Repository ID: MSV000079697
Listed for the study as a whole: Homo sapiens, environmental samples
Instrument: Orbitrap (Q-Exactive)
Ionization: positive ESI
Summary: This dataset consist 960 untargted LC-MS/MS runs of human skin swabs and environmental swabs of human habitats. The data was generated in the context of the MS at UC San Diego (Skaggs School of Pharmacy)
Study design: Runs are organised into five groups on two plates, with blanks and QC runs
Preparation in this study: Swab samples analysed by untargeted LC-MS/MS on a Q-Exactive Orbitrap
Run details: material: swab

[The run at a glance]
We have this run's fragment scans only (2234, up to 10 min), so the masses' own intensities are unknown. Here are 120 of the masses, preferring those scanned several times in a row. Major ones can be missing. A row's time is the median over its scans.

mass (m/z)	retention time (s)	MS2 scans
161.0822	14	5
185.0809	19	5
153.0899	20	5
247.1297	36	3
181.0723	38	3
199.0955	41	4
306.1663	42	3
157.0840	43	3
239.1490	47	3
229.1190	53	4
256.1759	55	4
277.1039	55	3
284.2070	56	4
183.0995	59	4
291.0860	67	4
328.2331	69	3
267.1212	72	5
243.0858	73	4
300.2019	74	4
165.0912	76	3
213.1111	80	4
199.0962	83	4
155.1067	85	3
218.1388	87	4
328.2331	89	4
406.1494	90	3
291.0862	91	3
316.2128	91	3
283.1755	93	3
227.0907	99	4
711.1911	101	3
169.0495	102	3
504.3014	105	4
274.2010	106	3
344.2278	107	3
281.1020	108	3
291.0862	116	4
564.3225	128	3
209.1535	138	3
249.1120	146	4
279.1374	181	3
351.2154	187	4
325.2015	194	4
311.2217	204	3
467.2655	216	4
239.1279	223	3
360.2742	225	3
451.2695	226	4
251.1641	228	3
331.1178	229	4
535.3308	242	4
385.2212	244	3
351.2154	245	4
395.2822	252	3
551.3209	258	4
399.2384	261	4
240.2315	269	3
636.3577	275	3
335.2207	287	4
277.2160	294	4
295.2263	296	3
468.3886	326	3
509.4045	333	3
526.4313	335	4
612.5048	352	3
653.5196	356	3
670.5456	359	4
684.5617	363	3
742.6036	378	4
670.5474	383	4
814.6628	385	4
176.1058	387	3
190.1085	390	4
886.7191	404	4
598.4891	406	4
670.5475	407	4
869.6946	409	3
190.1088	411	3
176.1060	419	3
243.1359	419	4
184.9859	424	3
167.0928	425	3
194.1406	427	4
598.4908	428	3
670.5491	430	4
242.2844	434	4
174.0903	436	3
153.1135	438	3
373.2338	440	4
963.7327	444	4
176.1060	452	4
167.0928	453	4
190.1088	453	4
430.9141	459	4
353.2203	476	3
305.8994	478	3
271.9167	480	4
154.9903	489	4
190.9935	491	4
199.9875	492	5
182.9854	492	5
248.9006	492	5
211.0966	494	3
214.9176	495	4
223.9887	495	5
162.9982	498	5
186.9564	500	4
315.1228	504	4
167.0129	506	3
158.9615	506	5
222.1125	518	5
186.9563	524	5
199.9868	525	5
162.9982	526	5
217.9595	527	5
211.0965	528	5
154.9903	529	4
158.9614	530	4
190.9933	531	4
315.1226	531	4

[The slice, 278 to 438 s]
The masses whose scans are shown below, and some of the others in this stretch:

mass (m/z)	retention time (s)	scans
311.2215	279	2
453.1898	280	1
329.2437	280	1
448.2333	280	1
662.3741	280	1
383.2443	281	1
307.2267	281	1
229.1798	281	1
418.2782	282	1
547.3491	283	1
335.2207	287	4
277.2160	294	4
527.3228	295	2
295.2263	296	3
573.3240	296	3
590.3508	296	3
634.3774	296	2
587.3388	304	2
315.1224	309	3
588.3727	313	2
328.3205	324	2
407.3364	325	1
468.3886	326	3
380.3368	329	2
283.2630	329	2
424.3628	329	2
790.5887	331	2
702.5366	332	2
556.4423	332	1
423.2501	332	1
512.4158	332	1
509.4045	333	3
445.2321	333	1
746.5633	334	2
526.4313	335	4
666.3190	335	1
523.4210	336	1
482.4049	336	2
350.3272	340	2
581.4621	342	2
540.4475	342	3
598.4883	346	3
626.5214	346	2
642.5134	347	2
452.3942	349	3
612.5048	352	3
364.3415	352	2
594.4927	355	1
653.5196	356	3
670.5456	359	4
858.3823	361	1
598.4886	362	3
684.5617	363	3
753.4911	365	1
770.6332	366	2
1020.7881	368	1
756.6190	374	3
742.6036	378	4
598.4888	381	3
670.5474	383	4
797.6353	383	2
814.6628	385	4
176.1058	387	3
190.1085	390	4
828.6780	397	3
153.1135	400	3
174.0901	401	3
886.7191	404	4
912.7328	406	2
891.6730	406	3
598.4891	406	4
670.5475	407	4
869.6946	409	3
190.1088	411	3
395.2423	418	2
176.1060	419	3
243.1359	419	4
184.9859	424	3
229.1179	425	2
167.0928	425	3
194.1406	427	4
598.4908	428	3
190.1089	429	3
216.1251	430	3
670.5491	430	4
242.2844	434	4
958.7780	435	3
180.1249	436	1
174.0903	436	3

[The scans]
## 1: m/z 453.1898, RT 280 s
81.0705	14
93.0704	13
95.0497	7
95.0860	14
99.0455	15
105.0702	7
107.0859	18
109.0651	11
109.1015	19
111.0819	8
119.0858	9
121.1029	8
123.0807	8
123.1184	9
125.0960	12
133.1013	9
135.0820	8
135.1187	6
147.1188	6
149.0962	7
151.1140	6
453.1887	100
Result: By mass alone: 149.0962 C10H13O+, 133.1013 C10H13+, 125.0960 C8H13O+, 123.0807 C8H11O+, 119.0858 C9H11+, 109.1015 C8H13+, 109.0651 C7H9O+, 107.0859 C8H11+, 105.0702 C8H9+, 95.0860 C7H11+, 95.0497 C6H7O+, 93.0704 C7H9+, 81.0705 C6H9+. No confident formula. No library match.

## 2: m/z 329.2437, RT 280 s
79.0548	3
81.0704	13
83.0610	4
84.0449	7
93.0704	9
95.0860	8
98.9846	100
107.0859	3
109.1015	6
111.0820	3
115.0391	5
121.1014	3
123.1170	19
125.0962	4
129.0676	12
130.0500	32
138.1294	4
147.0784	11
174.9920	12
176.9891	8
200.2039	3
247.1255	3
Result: Ion C17H33N2O4+, likely [M+H]+ of C17H32N2O4; structure open. Some main peaks are unassigned, so the spectrum may be mixed.

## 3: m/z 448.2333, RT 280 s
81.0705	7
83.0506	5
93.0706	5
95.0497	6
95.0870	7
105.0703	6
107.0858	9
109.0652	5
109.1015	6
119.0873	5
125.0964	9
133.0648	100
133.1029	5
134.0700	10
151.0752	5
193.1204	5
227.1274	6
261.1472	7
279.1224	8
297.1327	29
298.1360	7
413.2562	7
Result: Ion C24H34NO7+, likely [M+NH4]+ of C24H30O7; structure open. Estimated probability 0.83.
Peak assignments:
- 81.0705 C6H9+
- 93.0706 C7H9+
- 95.0497 C6H7O+
- 105.0703 C8H9+
- 107.0858 C8H11+
- 109.0652 C7H9O+
- 109.1015 C8H13+
- 125.0964 C8H13O+
- 133.0648 C9H9O+
- 151.0752 C9H11O2+
- 227.1274 C12H19O4+
- 279.1224 C15H19O5+
- 297.1327 C15H21O6+

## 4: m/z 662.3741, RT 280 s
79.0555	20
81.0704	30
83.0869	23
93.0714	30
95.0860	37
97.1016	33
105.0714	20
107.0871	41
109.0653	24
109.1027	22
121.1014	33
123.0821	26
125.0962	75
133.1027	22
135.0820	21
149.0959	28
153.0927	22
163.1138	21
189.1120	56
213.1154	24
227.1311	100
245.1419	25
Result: Best ion formula, uncertain: C32H56NO13+. This scan alone may not settle the call.

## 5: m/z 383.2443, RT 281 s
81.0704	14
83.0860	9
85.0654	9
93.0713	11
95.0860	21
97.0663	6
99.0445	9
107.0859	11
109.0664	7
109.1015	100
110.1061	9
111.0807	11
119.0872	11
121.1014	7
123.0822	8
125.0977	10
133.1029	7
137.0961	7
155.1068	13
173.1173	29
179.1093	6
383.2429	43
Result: Best ion formula, uncertain: C21H35O6+. Estimated probability 0.73.
Peak assignments:
- 81.0704 C6H9+
- 83.0860 C6H11+
- 85.0654 C5H9O+
- 95.0860 C7H11+
- 99.0445 C5H7O2+
- 107.0859 C8H11+
- 109.1015 C8H13+
- 111.0807 C7H11O+
- 121.1014 C9H13+
- 137.0961 C9H13O+
- 155.1068 C9H15O2+
- 173.1173 C9H17O3+
- 383.2429 C21H35O6+ (precursor)

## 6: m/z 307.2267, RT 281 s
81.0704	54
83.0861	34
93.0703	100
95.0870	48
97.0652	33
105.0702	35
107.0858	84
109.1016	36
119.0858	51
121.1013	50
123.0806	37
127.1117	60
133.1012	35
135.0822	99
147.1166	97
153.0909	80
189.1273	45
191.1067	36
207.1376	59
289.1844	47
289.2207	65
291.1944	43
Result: Ion C19H31O3+, likely [M+H]+ of C19H30O3; structure open. Estimated probability 0.80.
Peak assignments:
- 81.0704 C6H9+
- 83.0861 C6H11+
- 93.0703 C7H9+
- 97.0652 C6H9O+
- 105.0702 C8H9+
- 107.0858 C8H11+
- 109.1016 C8H13+
- 119.0858 C9H11+
- 121.1013 C9H13+
- 123.0806 C8H11O+
- 127.1117 C8H15O+
- 133.1012 C10H13+
- 147.1166 C11H15+
- 153.0909 C9H13O2+
- 189.1273 C13H17O+
- 191.1067 C12H15O2+
- 207.1376 C13H19O2+
- 291.1944 C18H27O3+

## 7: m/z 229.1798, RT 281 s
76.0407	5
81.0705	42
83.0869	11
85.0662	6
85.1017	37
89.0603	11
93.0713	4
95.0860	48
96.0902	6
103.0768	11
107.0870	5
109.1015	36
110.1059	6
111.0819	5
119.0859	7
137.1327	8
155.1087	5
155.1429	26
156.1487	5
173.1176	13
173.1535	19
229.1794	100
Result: Probably MG 10:0, C13H26O4, as [M+H-H2O]+. Estimated probability 0.73.
Peak assignments:
- 81.0705 C6H9+
- 85.1017 C6H13+
- 95.0860 C7H11+
- 109.1015 C8H13+
- 119.0859 C9H11+
- 137.1327 C10H17+
- 155.1429 C10H19O+
- 173.1176 C9H17O3+
- 173.1535 C10H21O2+
- 229.1794 C13H25O3+ (precursor)

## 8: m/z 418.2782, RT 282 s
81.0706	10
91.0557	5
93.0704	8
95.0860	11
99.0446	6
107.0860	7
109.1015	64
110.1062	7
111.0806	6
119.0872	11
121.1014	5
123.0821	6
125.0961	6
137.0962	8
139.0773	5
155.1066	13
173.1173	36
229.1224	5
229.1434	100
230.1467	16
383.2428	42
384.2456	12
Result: Best ion formula, uncertain: C21H40NO7+.
Peak assignments:
- 81.0706 C6H9+
- 93.0704 C7H9+
- 95.0860 C7H11+
- 99.0446 C5H7O2+
- 107.0860 C8H11+
- 109.1015 C8H13+
- 111.0806 C7H11O+
- 121.1014 C9H13+
- 125.0961 C8H13O+
- 137.0962 C9H13O+
- 155.1066 C9H15O2+
- 173.1173 C9H17O3+
- 229.1224 C15H17O2+
- 229.1434 C12H21O4+
- 383.2428 C21H35O6+

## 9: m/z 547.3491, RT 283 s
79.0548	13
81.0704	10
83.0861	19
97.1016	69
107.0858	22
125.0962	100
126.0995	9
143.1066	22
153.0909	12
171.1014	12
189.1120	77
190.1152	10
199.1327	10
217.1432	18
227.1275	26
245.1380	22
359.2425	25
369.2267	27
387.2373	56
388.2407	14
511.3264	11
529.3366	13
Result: Ion C28H51O10+, likely [M+H]+ of C28H50O10; structure open. Estimated probability 0.85.
Peak assignments:
- 79.0548 C6H7+
- 81.0704 C6H9+
- 83.0861 C6H11+
- 97.1016 C7H13+
- 107.0858 C8H11+
- 125.0962 C8H13O+
- 143.1066 C8H15O2+
- 153.0909 C9H13O2+
- 171.1014 C9H15O3+
- 189.1120 C9H17O4+
- 199.1327 C11H19O3+
- 217.1432 C11H21O4+
- 227.1275 C12H19O4+
- 245.1380 C12H21O5+
- 359.2425 C19H35O6+
- 369.2267 C20H33O6+
- 387.2373 C20H35O7+
- 511.3264 C28H47O8+
- 529.3366 C28H49O9+

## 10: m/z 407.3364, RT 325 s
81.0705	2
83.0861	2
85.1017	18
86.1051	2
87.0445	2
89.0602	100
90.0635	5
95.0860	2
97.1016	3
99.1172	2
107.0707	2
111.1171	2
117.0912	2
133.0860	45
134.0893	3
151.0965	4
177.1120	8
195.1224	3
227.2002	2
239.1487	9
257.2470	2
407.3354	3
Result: Level 3: C22H46O6 | [M+H]+ | Laureth-5 or isomer | CCCCCCCCCCCCOCCOCCOCCOCCOCCO Branching and double-bond position are not determined by this spectrum.
Peak assignments:
- 85.1017 C6H13+
- 97.1016 C7H13+
- 99.1172 C7H15+
- 111.1171 C8H15+
- 117.0912 C6H13O2+
- 151.0965 C6H15O4+
- 195.1224 C8H19O5+
- 239.1487 C10H23O6+
- 407.3354 C22H47O6+ (precursor)

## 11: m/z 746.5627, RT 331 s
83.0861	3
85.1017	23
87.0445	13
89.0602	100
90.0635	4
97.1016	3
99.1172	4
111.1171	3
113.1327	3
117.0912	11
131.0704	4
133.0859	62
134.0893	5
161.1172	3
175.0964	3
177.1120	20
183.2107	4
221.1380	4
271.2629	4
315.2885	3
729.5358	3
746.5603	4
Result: [M+NH4]+ of C37H76O13; a weak lead is CCCCCCCCCCCCCOCCOCCOCCOCCOCCOCCOCCOCCOCCOCCOCCOCCO or something close to it. Estimated probability 0.51.
Structure candidates for C37H76O13 [M+NH4]+, most likely first:
- CCCCCCCCCCCCCOCCOCCOCCOCCOCCOCCOCCOCCOCCOCCOCCOCCO, p=37%
- CC(C)CCCCCCCCCCOCCOCCOCCOCCOCCOCCOCCOCCOCCOCCOCCOCCO, p=4%
- none of these, p=59%
Peak assignments:
- 85.1017 C6H13+
- 87.0445 C4H7O2+
- 89.0602 C4H9O2+
- 117.0912 C6H13O2+
- 131.0704 C6H11O3+
- 133.0859 C6H13O3+
- 177.1120 C8H17O4+
- 221.1380 C10H21O5+
- 271.2629 C17H35O2+
- 746.5603 C37H80NO13+ (precursor)

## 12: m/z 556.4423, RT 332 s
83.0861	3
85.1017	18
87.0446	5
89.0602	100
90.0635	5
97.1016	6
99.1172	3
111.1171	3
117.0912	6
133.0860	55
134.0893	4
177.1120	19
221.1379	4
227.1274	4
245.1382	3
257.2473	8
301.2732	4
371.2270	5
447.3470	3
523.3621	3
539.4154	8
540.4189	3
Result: [M+NH4]+ of C28H58O9; a weak lead is Octaethylene glycol monododecyl ether, CCCCCCCCCCCCOCCOCCOCCOCCOCCOCCOCCOCCO or something close to it. Estimated probability 0.58. Likely class: Organooxygen compounds.
Peak assignments:
- 85.1017 C6H13+
- 87.0446 C4H7O2+
- 89.0602 C4H9O2+
- 97.1016 C7H13+
- 117.0912 C6H13O2+
- 133.0860 C6H13O3+
- 177.1120 C8H17O4+
- 257.2473 C16H33O2+
- 301.2732 C18H37O3+
- 371.2270 C16H35O9+
- 539.4154 C28H59O9+

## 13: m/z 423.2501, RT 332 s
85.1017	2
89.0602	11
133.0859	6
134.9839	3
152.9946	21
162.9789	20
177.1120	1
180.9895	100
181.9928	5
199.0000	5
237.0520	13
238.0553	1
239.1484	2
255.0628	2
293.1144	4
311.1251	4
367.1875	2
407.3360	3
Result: [M+H]+ of C20H39O7P; best candidate, uncertain: dibutyl 2-dibutoxyphosphorylbutanedioate, CCCCOC(=O)CC(C(=O)OCCCC)P(=O)(OCCCC)OCCCC. Estimated probability 0.54.
Structure candidates for C20H39O7P [M+H]+, most likely first:
- dibutyl 2-dibutoxyphosphorylbutanedioate, CCCCOC(=O)CC(C(=O)OCCCC)P(=O)(OCCCC)OCCCC, p=54%
- none of these, p=46%
Peak assignments:
- 89.0602 C4H9O2+
- 133.0859 C6H13O3+
- 152.9946 C3H6O5P+
- 162.9789 C4H4O5P+
- 180.9895 C4H6O6P+
- 199.0000 C4H8O7P+
- 237.0520 C8H14O6P+
- 311.1251 C12H24O7P+

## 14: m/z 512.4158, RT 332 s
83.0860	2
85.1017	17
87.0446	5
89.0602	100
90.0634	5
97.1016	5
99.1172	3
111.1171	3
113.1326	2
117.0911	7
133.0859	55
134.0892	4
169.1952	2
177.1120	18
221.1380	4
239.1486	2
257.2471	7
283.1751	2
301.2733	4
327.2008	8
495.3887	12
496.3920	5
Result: Likely Dodecylheptaglycol, CCCCCCCCCCCCOCCOCCOCCOCCOCCOCCOCCO or a close isomer (C26H54O8, [M+NH4]+). Estimated probability 0.70. Likely class: Organooxygen compounds.
Peak assignments:
- 85.1017 C6H13+
- 87.0446 C4H7O2+
- 89.0602 C4H9O2+
- 97.1016 C7H13+
- 117.0911 C6H13O2+
- 133.0859 C6H13O3+
- 177.1120 C8H17O4+
- 257.2471 C16H33O2+
- 327.2008 C14H31O8+
- 495.3887 C26H55O8+

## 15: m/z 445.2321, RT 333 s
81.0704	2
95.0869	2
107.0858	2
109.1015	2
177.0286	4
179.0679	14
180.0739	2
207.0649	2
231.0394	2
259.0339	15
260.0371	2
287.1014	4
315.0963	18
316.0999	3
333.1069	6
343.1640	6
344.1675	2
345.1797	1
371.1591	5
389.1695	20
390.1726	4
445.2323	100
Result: Elutes with scan 13, and the two masses fit one molecule, C20H39O7P, as [M+H]+ there and [M+Na]+ here. [M+Na]+ of C20H39O7P; best candidate, uncertain: dibutyl 2-dibutoxyphosphorylbutanedioate, CCCCOC(=O)CC(C(=O)OCCCC)P(=O)(OCCCC)OCCCC. Estimated probability 0.52.
Structure candidates for C20H39O7P [M+Na]+, most likely first:
- dibutyl 2-dibutoxyphosphorylbutanedioate, CCCCOC(=O)CC(C(=O)OCCCC)P(=O)(OCCCC)OCCCC, p=52%
- CC(C)COC(=O)CC(C(=O)OCC(C)C)P(=O)(OCC(C)C)OCC(C)C (in silico), p=6%
- none of these, p=42%
Peak assignments:
- 81.0704 C6H9+
- 107.0858 C8H11+
- 109.1015 C8H13+
- 177.0286 C4H11NaO4P+
- 179.0679 C8H12NaO3+
- 207.0649 C11H11O4+
- 231.0394 C7H13NaO5P+
- 259.0339 C8H13NaO6P+
- 287.1014 C11H21NaO5P+
- 315.0963 C12H21NaO6P+
- 333.1069 C12H23NaO7P+
- 343.1640 C15H29NaO5P+
- 345.1797 C15H31NaO5P+
- 371.1591 C16H29NaO6P+
- 389.1695 C16H31NaO7P+
- 445.2323 C20H39NaO7P+ (precursor)

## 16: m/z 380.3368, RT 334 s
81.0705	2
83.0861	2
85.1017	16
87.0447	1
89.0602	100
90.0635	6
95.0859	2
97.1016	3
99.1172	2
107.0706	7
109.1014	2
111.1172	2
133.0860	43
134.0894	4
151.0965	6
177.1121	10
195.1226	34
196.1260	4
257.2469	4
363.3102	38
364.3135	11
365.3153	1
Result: Likely 3,6,9,12-Tetraoxatetracosan-1-ol, CCCCCCCCCCCCOCCOCCOCCOCCO or a close isomer (C20H42O5, [M+NH4]+). Estimated probability 0.82.
Peak assignments:
- 85.1017 C6H13+
- 107.0706 C4H11O3+
- 151.0965 C6H15O4+
- 195.1226 C8H19O5+
- 363.3102 C20H43O5+

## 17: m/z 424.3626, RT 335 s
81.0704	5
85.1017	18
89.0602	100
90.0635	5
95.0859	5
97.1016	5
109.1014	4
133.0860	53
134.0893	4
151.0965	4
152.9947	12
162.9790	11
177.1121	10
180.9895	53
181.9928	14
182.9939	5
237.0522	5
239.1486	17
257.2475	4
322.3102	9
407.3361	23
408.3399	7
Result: Elutes with scan 10, and the two masses fit one molecule, C22H46O6, as [M+H]+ there and [M+NH4]+ here. [M+NH4]+ of C22H46O6; a weak lead is Laureth-5, CCCCCCCCCCCCOCCOCCOCCOCCOCCO or something close to it. Estimated probability 0.58.
Peak assignments:
- 81.0704 C6H9+
- 85.1017 C6H13+
- 95.0859 C7H11+
- 97.1016 C7H13+
- 109.1014 C8H13+
- 151.0965 C6H15O4+
- 239.1486 C10H23O6+
- 322.3102 C21H40NO+
- 407.3361 C22H47O6+

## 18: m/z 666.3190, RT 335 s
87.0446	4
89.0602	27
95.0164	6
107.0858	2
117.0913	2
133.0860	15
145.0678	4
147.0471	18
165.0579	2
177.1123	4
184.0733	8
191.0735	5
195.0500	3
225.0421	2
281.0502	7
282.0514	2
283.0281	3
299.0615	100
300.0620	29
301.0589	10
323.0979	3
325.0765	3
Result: Reads as siloxane background ion. Estimated probability 0.95.

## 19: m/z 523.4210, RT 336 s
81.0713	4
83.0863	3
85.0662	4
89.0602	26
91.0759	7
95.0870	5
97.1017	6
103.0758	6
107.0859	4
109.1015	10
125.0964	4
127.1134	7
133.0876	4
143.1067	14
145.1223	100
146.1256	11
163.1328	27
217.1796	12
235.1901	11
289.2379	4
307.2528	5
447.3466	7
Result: Ion C28H59O8+, likely [M+H]+ of C28H58O8; structure open. This scan alone may not settle the call. Estimated probability 0.82.
Peak assignments:
- 91.0759 C4H11O2+
- 97.1017 C7H13+
- 103.0758 C5H11O2+
- 109.1015 C8H13+
- 125.0964 C8H13O+
- 143.1067 C8H15O2+
- 145.1223 C8H17O2+
- 163.1328 C8H19O3+
- 217.1796 C12H25O3+
- 235.1901 C12H27O4+
- 289.2379 C16H33O4+

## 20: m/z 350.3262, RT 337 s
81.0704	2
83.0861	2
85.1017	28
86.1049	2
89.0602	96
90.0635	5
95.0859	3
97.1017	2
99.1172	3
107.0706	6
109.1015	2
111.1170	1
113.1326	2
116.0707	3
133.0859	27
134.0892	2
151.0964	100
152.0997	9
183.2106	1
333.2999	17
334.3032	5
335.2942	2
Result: [M+NH4]+ of C19H40O4; a weak lead is 2-[2-(2-tridecoxyethoxy)ethoxy]ethanol, CCCCCCCCCCCCCOCCOCCOCCO or something close to it. Estimated probability 0.56.
Peak assignments:
- 85.1017 C6H13+
- 107.0706 C4H11O3+
- 151.0964 C6H15O4+
- 333.2999 C19H41O4+

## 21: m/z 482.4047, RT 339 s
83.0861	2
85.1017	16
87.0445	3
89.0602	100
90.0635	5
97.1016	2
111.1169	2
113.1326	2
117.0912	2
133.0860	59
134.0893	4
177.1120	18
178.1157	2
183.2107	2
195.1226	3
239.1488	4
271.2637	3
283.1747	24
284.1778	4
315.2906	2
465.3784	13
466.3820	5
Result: Ion C25H56NO7+, likely [M+NH4]+ of C25H52O7; structure open. Estimated probability 0.86.
Structure candidates for C25H52O7 [M+NH4]+, most likely first:
- CCCCCCCCCCCCCOCCOCCOCCOCCOCCOCCO, p=27%
- CCCCCCCCCCCC(C)OCCOCCOCCOCCOCCOCCO (in silico), p=8%
- none of these, p=65%
Peak assignments:
- 85.1017 C6H13+
- 283.1747 C12H27O7+
- 465.3784 C25H53O7+

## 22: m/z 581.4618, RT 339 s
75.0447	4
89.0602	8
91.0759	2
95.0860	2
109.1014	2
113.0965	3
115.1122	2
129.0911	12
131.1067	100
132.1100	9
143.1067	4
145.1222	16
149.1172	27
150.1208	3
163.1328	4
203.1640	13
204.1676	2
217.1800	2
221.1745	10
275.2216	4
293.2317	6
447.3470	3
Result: Best ion formula, uncertain: C31H65O9+. Estimated probability 0.77. Likely class: Organooxygen compounds. This scan alone may not settle the call.
Peak assignments:
- 129.0911 C7H13O2+
- 131.1067 C7H15O2+
- 145.1222 C8H17O2+
- 149.1172 C7H17O3+
- 203.1640 C11H23O3+
- 221.1745 C11H25O4+
- 275.2216 C15H31O4+
- 293.2317 C15H33O5+

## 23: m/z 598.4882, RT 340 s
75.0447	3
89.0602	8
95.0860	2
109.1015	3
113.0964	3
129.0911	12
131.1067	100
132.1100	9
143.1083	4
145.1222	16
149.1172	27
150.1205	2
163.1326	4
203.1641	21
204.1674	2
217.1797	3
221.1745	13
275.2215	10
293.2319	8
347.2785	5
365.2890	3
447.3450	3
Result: Best ion formula, uncertain: C31H68NO9+. Estimated probability 0.69.
Peak assignments:
- 129.0911 C7H13O2+
- 131.1067 C7H15O2+
- 145.1222 C8H17O2+
- 149.1172 C7H17O3+
- 203.1641 C11H23O3+
- 221.1745 C11H25O4+
- 275.2215 C15H31O4+
- 293.2319 C15H33O5+

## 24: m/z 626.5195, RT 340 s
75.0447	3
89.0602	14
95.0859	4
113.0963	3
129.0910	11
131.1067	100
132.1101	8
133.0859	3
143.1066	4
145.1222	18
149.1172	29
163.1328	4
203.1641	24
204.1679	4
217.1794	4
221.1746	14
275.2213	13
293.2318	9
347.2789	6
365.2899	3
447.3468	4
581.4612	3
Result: Best ion formula, uncertain: C33H72NO9+. Estimated probability 0.56.
Peak assignments:
- 95.0859 C7H11+
- 129.0910 C7H13O2+
- 131.1067 C7H15O2+
- 145.1222 C8H17O2+
- 149.1172 C7H17O3+
- 163.1328 C8H19O3+
- 203.1641 C11H23O3+
- 217.1794 C12H25O3+
- 221.1746 C11H25O4+
- 275.2213 C15H31O4+
- 293.2318 C15H33O5+

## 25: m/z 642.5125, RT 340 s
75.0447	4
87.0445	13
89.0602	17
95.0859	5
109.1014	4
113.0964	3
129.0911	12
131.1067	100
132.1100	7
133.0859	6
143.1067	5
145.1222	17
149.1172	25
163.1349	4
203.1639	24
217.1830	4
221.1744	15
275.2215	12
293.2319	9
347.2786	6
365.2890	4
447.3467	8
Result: Best ion formula, uncertain: C33H72NO10+. This scan alone may not settle the call. Estimated probability 0.69.
Structure candidates for C33H68O10 [M+NH4]+, most likely first:
- CCCCCCCCCCCCOCCOCCOCCOCCOCCOCCOCCOCCOCCOC(C)C, p=11%
- none of these, p=89%
Peak assignments:
- 87.0445 C4H7O2+
- 89.0602 C4H9O2+
- 95.0859 C7H11+
- 109.1014 C8H13+
- 129.0911 C7H13O2+
- 131.1067 C7H15O2+
- 133.0859 C6H13O3+
- 143.1067 C8H15O2+
- 145.1222 C8H17O2+
- 149.1172 C7H17O3+
- 203.1639 C11H23O3+
- 221.1744 C11H25O4+
- 275.2215 C15H31O4+
- 293.2319 C15H33O5+
- 347.2786 C19H39O5+

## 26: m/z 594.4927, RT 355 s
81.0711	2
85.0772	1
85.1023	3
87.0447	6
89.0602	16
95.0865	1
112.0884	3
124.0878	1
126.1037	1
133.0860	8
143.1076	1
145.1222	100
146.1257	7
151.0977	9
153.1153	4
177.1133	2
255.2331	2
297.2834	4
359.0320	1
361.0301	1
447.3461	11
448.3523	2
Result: Best ion formula, uncertain: C32H68NO8+. Another ion of the same compound would help confirm this. Estimated probability 0.82.
Peak assignments:
- 87.0447 C4H7O2+
- 145.1222 C8H17O2+

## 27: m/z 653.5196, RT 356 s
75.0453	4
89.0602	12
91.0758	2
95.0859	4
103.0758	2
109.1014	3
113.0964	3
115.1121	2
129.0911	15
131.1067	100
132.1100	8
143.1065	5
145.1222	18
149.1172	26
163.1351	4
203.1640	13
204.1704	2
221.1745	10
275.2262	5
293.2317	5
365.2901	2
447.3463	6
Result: Best ion formula, uncertain: C35H73O10+. Another ion of the same compound would help confirm this. Estimated probability 0.67.
Peak assignments:
- 129.0911 C7H13O2+
- 131.1067 C7H15O2+
- 143.1065 C8H15O2+
- 145.1222 C8H17O2+
- 149.1172 C7H17O3+
- 203.1640 C11H23O3+
- 221.1745 C11H25O4+
- 293.2317 C15H33O5+

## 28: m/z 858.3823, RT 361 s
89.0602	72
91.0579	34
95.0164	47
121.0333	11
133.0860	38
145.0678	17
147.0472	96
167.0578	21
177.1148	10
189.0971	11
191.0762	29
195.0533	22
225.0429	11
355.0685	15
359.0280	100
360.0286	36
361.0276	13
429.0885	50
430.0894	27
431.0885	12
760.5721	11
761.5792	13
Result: By mass alone: 133.0860 C6H13O3+, 89.0602 C4H9O2+. No confident formula. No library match.

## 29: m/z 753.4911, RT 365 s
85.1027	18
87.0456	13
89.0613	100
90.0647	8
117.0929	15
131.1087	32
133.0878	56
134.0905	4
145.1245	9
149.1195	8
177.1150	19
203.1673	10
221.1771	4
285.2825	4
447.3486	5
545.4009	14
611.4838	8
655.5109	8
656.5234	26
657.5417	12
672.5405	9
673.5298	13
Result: Best ion formula, uncertain: C36H75NaO12P+. Another ion of the same compound would help confirm this. Some main peaks are unassigned, so the spectrum may be mixed.

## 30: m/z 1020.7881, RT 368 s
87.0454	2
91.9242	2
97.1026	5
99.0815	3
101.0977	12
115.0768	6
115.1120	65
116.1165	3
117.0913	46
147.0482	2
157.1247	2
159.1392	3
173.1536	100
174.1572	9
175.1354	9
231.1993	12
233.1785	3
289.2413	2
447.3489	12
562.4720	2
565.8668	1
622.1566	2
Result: By mass alone: 173.1536 C10H21O2+, 117.0913 C6H13O2+, 115.1120 C7H15O+. No confident formula. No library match.

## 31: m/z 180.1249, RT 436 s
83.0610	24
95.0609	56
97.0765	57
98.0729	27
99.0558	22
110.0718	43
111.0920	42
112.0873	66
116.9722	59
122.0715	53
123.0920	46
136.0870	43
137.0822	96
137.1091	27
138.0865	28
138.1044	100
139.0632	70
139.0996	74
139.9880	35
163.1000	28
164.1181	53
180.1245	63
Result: Best ion formula, uncertain: C8H14N5+.

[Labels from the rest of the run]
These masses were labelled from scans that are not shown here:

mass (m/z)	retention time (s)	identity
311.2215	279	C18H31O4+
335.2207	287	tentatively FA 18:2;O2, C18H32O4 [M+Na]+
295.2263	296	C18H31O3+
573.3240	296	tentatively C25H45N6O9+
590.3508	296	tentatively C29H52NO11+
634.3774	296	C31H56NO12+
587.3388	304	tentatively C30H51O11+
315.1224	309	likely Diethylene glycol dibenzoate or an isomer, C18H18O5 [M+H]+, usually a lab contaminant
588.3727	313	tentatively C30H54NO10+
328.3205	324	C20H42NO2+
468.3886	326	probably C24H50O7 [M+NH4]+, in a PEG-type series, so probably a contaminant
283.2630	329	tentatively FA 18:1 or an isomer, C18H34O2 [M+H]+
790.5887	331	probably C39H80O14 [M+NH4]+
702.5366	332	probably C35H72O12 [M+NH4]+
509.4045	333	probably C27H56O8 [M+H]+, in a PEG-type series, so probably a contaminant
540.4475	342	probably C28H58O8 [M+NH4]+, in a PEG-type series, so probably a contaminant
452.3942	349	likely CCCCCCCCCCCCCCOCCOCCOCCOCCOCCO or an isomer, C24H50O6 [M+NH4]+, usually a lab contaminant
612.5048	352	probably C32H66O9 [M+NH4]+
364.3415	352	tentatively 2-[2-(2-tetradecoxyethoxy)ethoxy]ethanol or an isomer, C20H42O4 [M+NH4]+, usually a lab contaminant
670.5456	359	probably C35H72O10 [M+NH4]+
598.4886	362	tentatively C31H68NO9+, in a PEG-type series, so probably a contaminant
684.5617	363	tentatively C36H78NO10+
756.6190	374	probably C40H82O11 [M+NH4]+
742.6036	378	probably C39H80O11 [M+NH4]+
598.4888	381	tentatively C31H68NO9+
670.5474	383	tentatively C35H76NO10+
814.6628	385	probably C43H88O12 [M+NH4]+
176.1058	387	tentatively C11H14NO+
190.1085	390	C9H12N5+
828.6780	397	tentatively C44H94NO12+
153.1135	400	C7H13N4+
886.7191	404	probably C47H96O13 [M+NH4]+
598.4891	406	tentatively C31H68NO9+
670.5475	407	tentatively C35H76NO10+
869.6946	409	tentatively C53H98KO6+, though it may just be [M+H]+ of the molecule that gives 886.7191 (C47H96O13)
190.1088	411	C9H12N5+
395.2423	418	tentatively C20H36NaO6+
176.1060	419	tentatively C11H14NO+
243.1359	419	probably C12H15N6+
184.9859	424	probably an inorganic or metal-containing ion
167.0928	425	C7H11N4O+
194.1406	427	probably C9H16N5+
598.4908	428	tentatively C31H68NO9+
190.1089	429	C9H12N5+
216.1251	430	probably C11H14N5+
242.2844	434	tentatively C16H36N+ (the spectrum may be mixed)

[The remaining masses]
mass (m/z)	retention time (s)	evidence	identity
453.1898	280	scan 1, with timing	probably [M+Na]+ of the molecule that gives 448.2333 (C24H30O7)
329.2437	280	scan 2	probably C17H32N2O4 [M+H]+ (the spectrum may be mixed)
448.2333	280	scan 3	probably C24H30O7 [M+NH4]+
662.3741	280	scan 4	tentatively C32H56NO13+
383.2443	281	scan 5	tentatively C21H35O6+
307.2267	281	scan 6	probably C19H30O3 [M+H]+
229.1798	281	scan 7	likely MG 10:0, C13H26O4 [M+H-H2O]+
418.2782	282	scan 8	tentatively C21H40NO7+
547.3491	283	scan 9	probably C28H50O10 [M+H]+
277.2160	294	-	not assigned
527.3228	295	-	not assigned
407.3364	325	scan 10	tentatively Laureth-5 or an isomer, C22H46O6 [M+H]+, usually a lab contaminant
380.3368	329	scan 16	likely 3,6,9,12-Tetraoxatetracosan-1-ol or an isomer, C20H42O5 [M+NH4]+, usually a lab contaminant
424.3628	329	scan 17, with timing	probably [M+NH4]+ of the molecule that gives 407.3364 (tentatively Laureth-5 or an isomer), usually a lab contaminant
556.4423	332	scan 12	tentatively Octaethylene glycol monododecyl ether or an isomer, C28H58O9 [M+NH4]+, usually a lab contaminant
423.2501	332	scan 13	tentatively dibutyl 2-dibutoxyphosphorylbutanedioate, C20H39O7P [M+H]+, usually a lab contaminant
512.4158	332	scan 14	likely Dodecylheptaglycol or an isomer, C26H54O8 [M+NH4]+, usually a lab contaminant
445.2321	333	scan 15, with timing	probably [M+Na]+ of the molecule that gives 423.2501 (tentatively dibutyl 2-dibutoxyphosphorylbutanedioate), usually a lab contaminant
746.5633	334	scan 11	tentatively CCCCCCCCCCCCCOCCOCCOCCOCCOCCOCCOCCOCCOCCOCCOCCOCCO or an isomer, C37H76O13 [M+NH4]+, usually a lab contaminant
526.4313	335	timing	probably [M+NH4]+ of the molecule that gives 509.4045 (C27H56O8), in a PEG-type series, so probably a contaminant
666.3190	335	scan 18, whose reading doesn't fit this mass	not assigned
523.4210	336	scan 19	probably C28H58O8 [M+H]+
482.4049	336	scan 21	probably C25H52O7 [M+NH4]+, in a PEG-type series, so probably a contaminant
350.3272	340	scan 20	tentatively 2-[2-(2-tridecoxyethoxy)ethoxy]ethanol or an isomer, C19H40O4 [M+NH4]+, usually a lab contaminant
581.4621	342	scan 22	tentatively C31H65O9+
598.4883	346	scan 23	tentatively C31H68NO9+, in a PEG-type series, so probably a contaminant
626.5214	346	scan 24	tentatively C33H72NO9+
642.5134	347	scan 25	tentatively C33H72NO10+, in a PEG-type series, so probably a contaminant
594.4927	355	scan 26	tentatively C32H68NO8+
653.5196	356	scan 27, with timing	probably [M+H]+ of the molecule that gives 670.5456 (C35H72O10)
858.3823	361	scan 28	not assigned
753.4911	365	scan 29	tentatively C36H75NaO12P+ (the spectrum may be mixed)
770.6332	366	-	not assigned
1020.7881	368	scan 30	not assigned
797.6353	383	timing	probably [M+H]+ of the molecule that gives 814.6628 (C43H88O12)
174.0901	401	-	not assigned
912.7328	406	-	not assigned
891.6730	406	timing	probably [M+Na]+ of the molecule that gives 886.7191 (C47H96O13)
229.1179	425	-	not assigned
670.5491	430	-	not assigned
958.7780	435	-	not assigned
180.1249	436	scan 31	tentatively C8H14N5+
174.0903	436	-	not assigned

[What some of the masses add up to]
- At 280 s, 2 masses probably come from one molecule, C24H30O7: 448.2333 [M+NH4]+ and 453.1898 [M+Na]+.
- At 325 s, 2 masses probably come from one molecule, tentatively Laureth-5 or an isomer (C22H46O6), usually a lab contaminant: 407.3364 [M+H]+ and 424.3628 [M+NH4]+.
- At 332 s, 2 masses probably come from one molecule, tentatively dibutyl 2-dibutoxyphosphorylbutanedioate (C20H39O7P), usually a lab contaminant: 423.2501 [M+H]+ and 445.2321 [M+Na]+.
- At 333 s, 2 masses probably come from one molecule, C27H56O8, in a PEG-type series, so probably a contaminant: 509.4045 [M+H]+ and 526.4313 [M+NH4]+.
- At 359 s, 2 masses probably come from one molecule, C35H72O10: 670.5456 [M+NH4]+ and 653.5196 [M+H]+.
- At 385 s, 2 masses probably come from one molecule, C43H88O12: 814.6628 [M+NH4]+ and 797.6353 [M+H]+.
- At 404 s, 2 masses probably come from one molecule, C47H96O13: 886.7191 [M+NH4]+ and 891.6730 [M+Na]+.